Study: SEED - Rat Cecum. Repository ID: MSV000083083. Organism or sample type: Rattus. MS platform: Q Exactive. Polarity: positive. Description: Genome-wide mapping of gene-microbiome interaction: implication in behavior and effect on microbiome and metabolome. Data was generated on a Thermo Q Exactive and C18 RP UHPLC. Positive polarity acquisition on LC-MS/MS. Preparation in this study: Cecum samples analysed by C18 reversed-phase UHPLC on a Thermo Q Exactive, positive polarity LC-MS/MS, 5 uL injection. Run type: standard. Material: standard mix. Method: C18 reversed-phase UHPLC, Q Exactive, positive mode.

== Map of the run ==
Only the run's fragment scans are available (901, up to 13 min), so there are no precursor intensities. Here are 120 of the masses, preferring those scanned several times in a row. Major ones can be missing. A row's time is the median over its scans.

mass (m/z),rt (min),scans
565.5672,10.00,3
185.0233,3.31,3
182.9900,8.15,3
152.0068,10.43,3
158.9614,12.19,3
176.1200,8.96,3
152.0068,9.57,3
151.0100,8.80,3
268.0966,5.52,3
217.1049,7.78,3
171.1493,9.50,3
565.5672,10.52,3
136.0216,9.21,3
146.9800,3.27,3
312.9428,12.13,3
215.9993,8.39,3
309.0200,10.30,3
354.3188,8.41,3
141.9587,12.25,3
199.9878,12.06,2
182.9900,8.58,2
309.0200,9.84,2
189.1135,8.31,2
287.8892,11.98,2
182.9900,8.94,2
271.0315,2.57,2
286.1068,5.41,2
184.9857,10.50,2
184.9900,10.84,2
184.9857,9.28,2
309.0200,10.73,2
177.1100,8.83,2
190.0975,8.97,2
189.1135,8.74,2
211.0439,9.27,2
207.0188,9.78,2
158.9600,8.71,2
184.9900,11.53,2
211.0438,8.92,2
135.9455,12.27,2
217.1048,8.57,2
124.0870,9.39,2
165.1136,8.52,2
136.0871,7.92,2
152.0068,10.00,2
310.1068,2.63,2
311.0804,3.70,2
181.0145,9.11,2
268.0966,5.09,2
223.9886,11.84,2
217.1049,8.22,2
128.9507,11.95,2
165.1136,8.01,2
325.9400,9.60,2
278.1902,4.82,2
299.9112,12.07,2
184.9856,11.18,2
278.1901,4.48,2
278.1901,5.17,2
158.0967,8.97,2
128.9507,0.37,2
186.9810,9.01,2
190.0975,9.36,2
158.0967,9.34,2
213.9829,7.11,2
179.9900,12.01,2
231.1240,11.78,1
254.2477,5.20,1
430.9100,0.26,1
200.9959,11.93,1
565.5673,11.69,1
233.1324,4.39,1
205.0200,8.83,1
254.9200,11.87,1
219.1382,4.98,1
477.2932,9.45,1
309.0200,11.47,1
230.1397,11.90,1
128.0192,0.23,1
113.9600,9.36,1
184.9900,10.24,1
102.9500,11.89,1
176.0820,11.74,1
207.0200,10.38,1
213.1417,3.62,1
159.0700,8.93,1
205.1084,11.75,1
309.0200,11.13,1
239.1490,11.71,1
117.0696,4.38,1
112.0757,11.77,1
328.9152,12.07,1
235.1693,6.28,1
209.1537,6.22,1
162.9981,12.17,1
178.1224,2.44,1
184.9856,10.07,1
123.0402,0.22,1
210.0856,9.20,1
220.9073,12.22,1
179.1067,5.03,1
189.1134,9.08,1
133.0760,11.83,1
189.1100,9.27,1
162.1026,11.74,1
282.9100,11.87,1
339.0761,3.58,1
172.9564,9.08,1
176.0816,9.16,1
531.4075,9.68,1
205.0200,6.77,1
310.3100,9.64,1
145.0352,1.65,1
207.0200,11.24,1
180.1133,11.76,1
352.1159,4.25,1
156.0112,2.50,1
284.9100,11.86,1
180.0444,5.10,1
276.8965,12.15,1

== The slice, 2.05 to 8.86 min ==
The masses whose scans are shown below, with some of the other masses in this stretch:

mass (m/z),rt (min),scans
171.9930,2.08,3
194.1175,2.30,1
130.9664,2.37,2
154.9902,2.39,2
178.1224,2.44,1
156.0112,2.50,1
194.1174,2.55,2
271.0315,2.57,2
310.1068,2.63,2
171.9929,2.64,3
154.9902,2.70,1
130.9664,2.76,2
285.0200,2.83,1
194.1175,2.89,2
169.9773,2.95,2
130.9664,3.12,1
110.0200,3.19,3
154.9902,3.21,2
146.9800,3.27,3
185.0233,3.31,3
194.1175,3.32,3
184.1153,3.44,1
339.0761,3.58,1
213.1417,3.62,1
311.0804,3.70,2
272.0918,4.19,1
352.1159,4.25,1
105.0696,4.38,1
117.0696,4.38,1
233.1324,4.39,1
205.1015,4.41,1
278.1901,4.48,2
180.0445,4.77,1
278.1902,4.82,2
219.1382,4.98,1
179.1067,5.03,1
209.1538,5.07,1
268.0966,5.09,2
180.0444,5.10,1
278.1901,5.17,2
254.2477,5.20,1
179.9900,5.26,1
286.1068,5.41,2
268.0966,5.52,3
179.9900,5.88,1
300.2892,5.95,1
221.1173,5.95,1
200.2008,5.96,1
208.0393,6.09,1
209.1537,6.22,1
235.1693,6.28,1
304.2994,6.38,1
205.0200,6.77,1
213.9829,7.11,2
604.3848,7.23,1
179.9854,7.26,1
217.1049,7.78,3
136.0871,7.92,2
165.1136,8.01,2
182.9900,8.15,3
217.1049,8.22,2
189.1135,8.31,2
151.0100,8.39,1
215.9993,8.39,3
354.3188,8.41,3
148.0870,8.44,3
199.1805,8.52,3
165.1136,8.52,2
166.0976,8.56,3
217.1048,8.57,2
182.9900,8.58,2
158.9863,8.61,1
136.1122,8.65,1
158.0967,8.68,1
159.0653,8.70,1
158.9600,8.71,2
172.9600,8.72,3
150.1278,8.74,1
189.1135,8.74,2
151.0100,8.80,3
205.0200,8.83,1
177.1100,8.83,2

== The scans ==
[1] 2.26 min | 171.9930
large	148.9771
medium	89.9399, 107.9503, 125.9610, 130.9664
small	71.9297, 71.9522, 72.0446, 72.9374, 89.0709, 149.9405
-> Reads as inorganic or metal-containing ion. (p = 0.80)

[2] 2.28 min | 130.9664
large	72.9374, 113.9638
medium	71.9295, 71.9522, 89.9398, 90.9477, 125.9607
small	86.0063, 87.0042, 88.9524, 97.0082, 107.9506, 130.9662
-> Reads as inorganic or metal-containing ion. (p = 0.80)

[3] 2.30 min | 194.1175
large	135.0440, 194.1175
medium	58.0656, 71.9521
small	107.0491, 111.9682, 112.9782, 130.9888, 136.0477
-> Likely formula C11H16NO2 ([M]+, ion C11H16NO2+). (p = 0.81).
Structure candidates for C11H16NO2 [M]+, most likely first: (4-carboxyphenyl)methyl-trimethylazanium, C[N+](C)(C)Cc1ccc(C(=O)O)cc1 (0.48); (3-carboxyphenyl)methyl-trimethylazanium, C[N+](C)(C)Cc1cccc(C(=O)O)c1 (0.03); something else (0.49)
Fragment ions: m/z 58.0656 C3H8N+; m/z 135.0440 C8H7O2+ (C3H9N lost); m/z 194.1175 C11H16NO2+ precursor

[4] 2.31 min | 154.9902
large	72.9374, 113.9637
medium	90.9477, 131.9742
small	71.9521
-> Reads as inorganic or metal-containing ion. (p = 0.80)

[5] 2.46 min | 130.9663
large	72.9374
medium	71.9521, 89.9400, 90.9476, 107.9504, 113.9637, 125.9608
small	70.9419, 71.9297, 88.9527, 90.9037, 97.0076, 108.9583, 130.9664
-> Reads as inorganic or metal-containing ion. (p = 0.80)

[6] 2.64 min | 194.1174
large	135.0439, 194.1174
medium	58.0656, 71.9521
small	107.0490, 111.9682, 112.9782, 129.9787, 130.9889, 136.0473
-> Likely formula C11H16NO2 ([M]+, ion C11H16NO2+). (p = 0.81).
Structure candidates for C11H16NO2 [M]+, most likely first: (4-carboxyphenyl)methyl-trimethylazanium, C[N+](C)(C)Cc1ccc(C(=O)O)cc1 (0.48); (3-carboxyphenyl)methyl-trimethylazanium, C[N+](C)(C)Cc1cccc(C(=O)O)c1 (0.03); something else (0.49)
Fragment ions: m/z 58.0656 C3H8N+; m/z 107.0490 C7H7O+ (C4H9NO lost); m/z 135.0439 C8H7O2+ (C3H9N lost); m/z 194.1174 C11H16NO2+ precursor

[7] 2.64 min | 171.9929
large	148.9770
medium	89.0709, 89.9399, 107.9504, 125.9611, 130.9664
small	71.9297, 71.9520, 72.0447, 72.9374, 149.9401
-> Reads as inorganic or metal-containing ion. (p = 0.80)

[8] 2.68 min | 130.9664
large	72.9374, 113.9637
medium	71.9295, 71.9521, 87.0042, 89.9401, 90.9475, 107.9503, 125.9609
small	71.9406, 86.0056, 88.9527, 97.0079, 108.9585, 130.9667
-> Reads as inorganic or metal-containing ion. (p = 0.80)

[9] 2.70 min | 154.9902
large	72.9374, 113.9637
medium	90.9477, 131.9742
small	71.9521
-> Reads as inorganic or metal-containing ion. (p = 0.80)

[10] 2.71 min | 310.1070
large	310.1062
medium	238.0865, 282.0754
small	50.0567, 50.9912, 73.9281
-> Likely formula C18H15NO4 ([M+H]+, ion C18H16NO4+). (p = 0.90).
Structure candidates for C18H15NO4 [M+H]+, most likely first: ethyl 4-(1,3-dioxo-4H-isoquinolin-2-yl)benzoate, CCOC(=O)c1ccc(N2C(=O)Cc3ccccc3C2=O)cc1 (0.48); ethyl 2-(4-hydroxyphenyl)-4-oxoquinoline-1-carboxylate, CCOC(=O)n1c(-c2ccc(O)cc2)cc(=O)c2ccccc21 (0.06); ethyl 2-(4-hydroxyphenyl)-4-oxo-1H-quinoline-6-carboxylate, CCOC(=O)c1ccc2[nH]c(-c3ccc(O)cc3)cc(=O)c2c1 (0.04); ethyl 2-(3-hydroxyphenyl)-4-oxo-1H-quinoline-6-carboxylate, CCOC(=O)c1ccc2[nH]c(-c3cccc(O)c3)cc(=O)c2c1 (0.03); something else (0.39)
Fragment ions: m/z 238.0865 C15H12NO2+ (C3H4O2 lost); m/z 282.0754 C16H12NO4+ (C2H4 lost); m/z 310.1062 C18H16NO4+ precursor

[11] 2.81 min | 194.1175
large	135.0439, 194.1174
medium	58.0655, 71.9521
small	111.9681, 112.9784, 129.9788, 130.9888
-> Likely formula C11H16NO2 ([M]+, ion C11H16NO2+). (p = 0.81).
Structure candidates for C11H16NO2 [M]+, most likely first: (4-carboxyphenyl)methyl-trimethylazanium, C[N+](C)(C)Cc1ccc(C(=O)O)cc1 (0.48); (3-carboxyphenyl)methyl-trimethylazanium, C[N+](C)(C)Cc1cccc(C(=O)O)c1 (0.03); something else (0.49)
Fragment ions: m/z 58.0655 C3H8N+; m/z 135.0439 C8H7O2+ (C3H9N lost); m/z 194.1174 C11H16NO2+ precursor

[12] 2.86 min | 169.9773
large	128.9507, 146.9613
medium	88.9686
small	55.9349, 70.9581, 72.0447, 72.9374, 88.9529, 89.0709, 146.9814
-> Reads as inorganic or metal-containing ion. (p = 0.80)

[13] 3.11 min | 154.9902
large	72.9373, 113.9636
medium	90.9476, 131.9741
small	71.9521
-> Reads as inorganic or metal-containing ion. (p = 0.80)

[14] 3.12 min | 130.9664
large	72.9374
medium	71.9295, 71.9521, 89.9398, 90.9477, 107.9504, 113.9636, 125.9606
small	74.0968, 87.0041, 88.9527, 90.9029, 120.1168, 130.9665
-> Reads as inorganic or metal-containing ion. (p = 0.80)

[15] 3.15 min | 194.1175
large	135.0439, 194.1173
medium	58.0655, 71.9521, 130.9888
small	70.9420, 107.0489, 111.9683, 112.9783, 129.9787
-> Likely formula C11H16NO2 ([M]+, ion C11H16NO2+).

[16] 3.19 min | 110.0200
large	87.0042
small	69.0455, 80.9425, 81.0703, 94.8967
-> Reads as inorganic or metal-containing ion. This scan alone may not settle the call. (p = 0.90)

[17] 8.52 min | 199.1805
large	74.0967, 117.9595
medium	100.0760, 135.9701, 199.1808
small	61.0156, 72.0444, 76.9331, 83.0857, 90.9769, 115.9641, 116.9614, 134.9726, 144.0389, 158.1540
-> Likely formula C11H22N2O ([M+H]+, ion C11H23N2O+). (p = 0.77). Class: Organic carbonic acids and derivatives.
Structure candidates for C11H22N2O [M+H]+, most likely first: 3-cyclohexyl-1,1-diethylurea, CCN(CC)C(=O)NC1CCCCC1 (0.49); something else (0.51)
Fragment ions: m/z 74.0967 C4H12N+; m/z 83.0857 C6H11+; m/z 100.0760 C5H10NO+ (C6H13N lost); m/z 158.1540 C9H20NO+ (C2H3N lost); m/z 199.1808 C11H23N2O+ precursor

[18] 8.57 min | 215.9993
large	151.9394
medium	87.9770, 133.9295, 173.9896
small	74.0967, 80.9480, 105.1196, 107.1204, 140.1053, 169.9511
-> Reads as inorganic or metal-containing ion. (p = 0.80)

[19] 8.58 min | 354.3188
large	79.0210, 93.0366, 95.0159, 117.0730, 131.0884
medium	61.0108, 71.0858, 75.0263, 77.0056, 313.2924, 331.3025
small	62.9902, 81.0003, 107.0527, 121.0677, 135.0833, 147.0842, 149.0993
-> Unknown.

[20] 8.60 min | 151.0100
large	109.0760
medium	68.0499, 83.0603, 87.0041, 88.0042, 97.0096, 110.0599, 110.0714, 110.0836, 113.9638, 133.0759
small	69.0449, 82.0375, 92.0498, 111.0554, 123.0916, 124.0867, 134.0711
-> No annotation.

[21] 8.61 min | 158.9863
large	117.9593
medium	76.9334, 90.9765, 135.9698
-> Reads as inorganic or metal-containing ion. (p = 0.80)

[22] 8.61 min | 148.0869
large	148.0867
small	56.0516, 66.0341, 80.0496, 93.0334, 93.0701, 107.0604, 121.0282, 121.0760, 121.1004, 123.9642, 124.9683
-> The ion is C8H10N3+.

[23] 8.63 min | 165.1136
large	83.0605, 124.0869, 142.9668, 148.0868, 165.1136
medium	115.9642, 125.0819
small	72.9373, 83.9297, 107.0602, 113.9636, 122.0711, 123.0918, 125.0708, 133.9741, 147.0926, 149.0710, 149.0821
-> Tentative composition C8H13N4+. (p = 0.80).
Fragment ions: m/z 83.0605 C4H7N2+ (C4H6N2 lost); m/z 107.0602 C6H7N2+ (C2H6N2 lost); m/z 122.0711 C6H8N3+ (C2H5N lost); m/z 123.0918 C7H11N2+ (CH2N2 lost); m/z 124.0869 C6H10N3+ (C2H3N lost); m/z 125.0819 C5H9N4+ (C3H4 lost); m/z 148.0868 C8H10N3+ (NH3 lost); m/z 149.0821 C7H9N4+ (CH4 lost); m/z 165.1136 C8H13N4+ precursor

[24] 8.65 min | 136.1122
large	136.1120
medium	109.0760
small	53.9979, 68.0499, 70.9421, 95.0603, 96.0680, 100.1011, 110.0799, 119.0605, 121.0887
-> The ion is C9H14N+.

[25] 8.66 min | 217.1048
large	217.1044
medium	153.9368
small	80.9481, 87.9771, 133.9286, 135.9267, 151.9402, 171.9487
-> Reads as inorganic or metal-containing ion. (p = 0.80)

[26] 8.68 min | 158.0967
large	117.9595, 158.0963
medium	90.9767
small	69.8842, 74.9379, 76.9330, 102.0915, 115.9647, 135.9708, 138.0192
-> Reads as inorganic or metal-containing ion. This scan alone may not settle the call. (p = 0.78)

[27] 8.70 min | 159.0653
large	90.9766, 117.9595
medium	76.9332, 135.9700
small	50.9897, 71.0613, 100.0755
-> Reads as inorganic or metal-containing ion. (p = 0.80)

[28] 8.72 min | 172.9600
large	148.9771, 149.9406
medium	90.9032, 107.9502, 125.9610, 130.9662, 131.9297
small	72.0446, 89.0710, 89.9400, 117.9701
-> Reads as inorganic or metal-containing ion. (p = 0.80)

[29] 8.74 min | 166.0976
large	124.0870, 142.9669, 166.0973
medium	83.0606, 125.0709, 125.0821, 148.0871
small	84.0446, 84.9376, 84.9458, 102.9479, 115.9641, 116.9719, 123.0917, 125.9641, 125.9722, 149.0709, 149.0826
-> Likely formula C8H11N3O ([M+H]+, ion C8H12N3O+). (p = 0.81).
Fragment ions: m/z 83.0606 C4H7N2+ (C4H5NO lost); m/z 84.0446 C4H6NO+ (C4H6N2 lost); m/z 124.0870 C6H10N3+ (C2H2O lost); m/z 125.0709 C6H9N2O+ (C2H3N lost); m/z 148.0871 C8H10N3+ (H2O lost); m/z 149.0709 C8H9N2O+ (NH3 lost); m/z 166.0973 C8H12N3O+ precursor

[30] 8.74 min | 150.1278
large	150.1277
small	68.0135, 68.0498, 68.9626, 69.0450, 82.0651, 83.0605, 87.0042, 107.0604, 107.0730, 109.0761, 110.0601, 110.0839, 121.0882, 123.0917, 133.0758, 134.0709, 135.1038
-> The ion is C10H16N+.

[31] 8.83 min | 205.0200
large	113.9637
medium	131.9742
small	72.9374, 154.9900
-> Reads as inorganic or metal-containing ion. (p = 0.80)

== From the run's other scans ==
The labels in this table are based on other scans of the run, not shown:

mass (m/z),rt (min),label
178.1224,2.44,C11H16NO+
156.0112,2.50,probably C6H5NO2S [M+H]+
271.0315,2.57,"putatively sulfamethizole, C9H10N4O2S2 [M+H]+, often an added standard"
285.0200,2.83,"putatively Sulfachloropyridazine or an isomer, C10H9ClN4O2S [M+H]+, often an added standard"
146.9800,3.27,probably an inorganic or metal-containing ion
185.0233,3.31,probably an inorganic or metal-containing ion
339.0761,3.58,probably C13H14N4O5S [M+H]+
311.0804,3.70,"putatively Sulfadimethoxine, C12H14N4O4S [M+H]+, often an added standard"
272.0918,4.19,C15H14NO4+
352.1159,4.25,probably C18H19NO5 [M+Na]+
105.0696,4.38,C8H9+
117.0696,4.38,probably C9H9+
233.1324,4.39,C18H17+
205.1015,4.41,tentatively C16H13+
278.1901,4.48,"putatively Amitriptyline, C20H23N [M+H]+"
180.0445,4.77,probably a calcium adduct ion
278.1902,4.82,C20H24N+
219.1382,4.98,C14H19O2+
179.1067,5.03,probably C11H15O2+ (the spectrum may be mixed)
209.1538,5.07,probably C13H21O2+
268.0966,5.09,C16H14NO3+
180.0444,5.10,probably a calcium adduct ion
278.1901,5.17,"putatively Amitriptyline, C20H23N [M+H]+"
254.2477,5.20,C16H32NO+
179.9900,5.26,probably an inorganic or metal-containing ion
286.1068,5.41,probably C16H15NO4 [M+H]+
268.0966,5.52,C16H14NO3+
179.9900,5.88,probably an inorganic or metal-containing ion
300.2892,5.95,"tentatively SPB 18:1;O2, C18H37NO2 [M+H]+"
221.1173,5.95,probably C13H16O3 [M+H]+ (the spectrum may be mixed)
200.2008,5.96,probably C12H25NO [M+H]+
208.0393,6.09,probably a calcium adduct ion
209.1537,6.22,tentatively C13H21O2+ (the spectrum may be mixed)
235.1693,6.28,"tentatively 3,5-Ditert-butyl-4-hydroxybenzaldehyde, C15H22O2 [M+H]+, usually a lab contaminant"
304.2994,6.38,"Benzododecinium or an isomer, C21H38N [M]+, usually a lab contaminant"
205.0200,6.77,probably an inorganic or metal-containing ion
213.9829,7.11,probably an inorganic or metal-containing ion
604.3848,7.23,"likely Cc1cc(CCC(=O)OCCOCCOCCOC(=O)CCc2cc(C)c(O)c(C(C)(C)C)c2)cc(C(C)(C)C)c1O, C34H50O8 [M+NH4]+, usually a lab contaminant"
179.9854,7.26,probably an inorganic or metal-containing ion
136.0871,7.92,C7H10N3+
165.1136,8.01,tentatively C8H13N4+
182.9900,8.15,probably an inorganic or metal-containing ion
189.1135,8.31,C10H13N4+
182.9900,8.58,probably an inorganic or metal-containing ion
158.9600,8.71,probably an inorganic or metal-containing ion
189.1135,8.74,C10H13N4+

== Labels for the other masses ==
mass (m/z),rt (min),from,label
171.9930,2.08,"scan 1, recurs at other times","probably an inorganic or metal-containing ion (perhaps background, or a peak's tail)"
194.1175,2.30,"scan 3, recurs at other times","probably C11H16NO2 [M]+ (perhaps background, or a peak's tail)"
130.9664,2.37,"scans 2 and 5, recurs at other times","probably an inorganic or metal-containing ion (perhaps background, or a peak's tail)"
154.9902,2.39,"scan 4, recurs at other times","probably an inorganic or metal-containing ion (perhaps background, or a peak's tail)"
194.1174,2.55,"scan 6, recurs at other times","probably C11H16NO2 [M]+ (perhaps background, or a peak's tail)"
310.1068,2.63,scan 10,probably C18H15NO4 [M+H]+
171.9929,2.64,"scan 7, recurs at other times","probably an inorganic or metal-containing ion (perhaps background, or a peak's tail)"
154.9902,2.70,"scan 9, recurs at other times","probably an inorganic or metal-containing ion (perhaps background, or a peak's tail)"
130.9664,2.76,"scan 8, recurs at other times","probably an inorganic or metal-containing ion (perhaps background, or a peak's tail)"
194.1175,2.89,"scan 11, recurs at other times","probably C11H16NO2 [M]+ (perhaps background, or a peak's tail)"
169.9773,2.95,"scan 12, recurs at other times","probably an inorganic or metal-containing ion (perhaps background, or a peak's tail)"
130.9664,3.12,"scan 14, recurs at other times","probably an inorganic or metal-containing ion (perhaps background, or a peak's tail)"
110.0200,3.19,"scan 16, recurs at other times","probably an inorganic or metal-containing ion (perhaps background, or a peak's tail)"
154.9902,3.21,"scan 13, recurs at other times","probably an inorganic or metal-containing ion (perhaps background, or a peak's tail)"
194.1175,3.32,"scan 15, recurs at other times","probably C11H16NO2 [M]+ (perhaps background, or a peak's tail)"
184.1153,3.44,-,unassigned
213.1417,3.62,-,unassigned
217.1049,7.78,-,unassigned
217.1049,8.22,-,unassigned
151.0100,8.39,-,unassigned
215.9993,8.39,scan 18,probably an inorganic or metal-containing ion
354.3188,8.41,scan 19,unassigned
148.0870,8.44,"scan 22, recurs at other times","probably C8H10N3+ (perhaps background, or a peak's tail)"
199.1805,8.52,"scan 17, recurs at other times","probably C11H22N2O [M+H]+ (perhaps background, or a peak's tail)"
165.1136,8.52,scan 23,tentatively C8H13N4+
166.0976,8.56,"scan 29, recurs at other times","probably C8H11N3O [M+H]+ (perhaps background, or a peak's tail)"
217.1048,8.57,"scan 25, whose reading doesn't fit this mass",unassigned
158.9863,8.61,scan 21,probably an inorganic or metal-containing ion
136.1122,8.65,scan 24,probably C9H14N+
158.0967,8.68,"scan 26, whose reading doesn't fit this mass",unassigned
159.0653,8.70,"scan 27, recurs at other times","probably an inorganic or metal-containing ion (perhaps background, or a peak's tail)"
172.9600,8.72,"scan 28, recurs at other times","probably an inorganic or metal-containing ion (perhaps background, or a peak's tail)"
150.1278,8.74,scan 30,probably C10H16N+
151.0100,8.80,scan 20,unassigned
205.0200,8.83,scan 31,probably an inorganic or metal-containing ion
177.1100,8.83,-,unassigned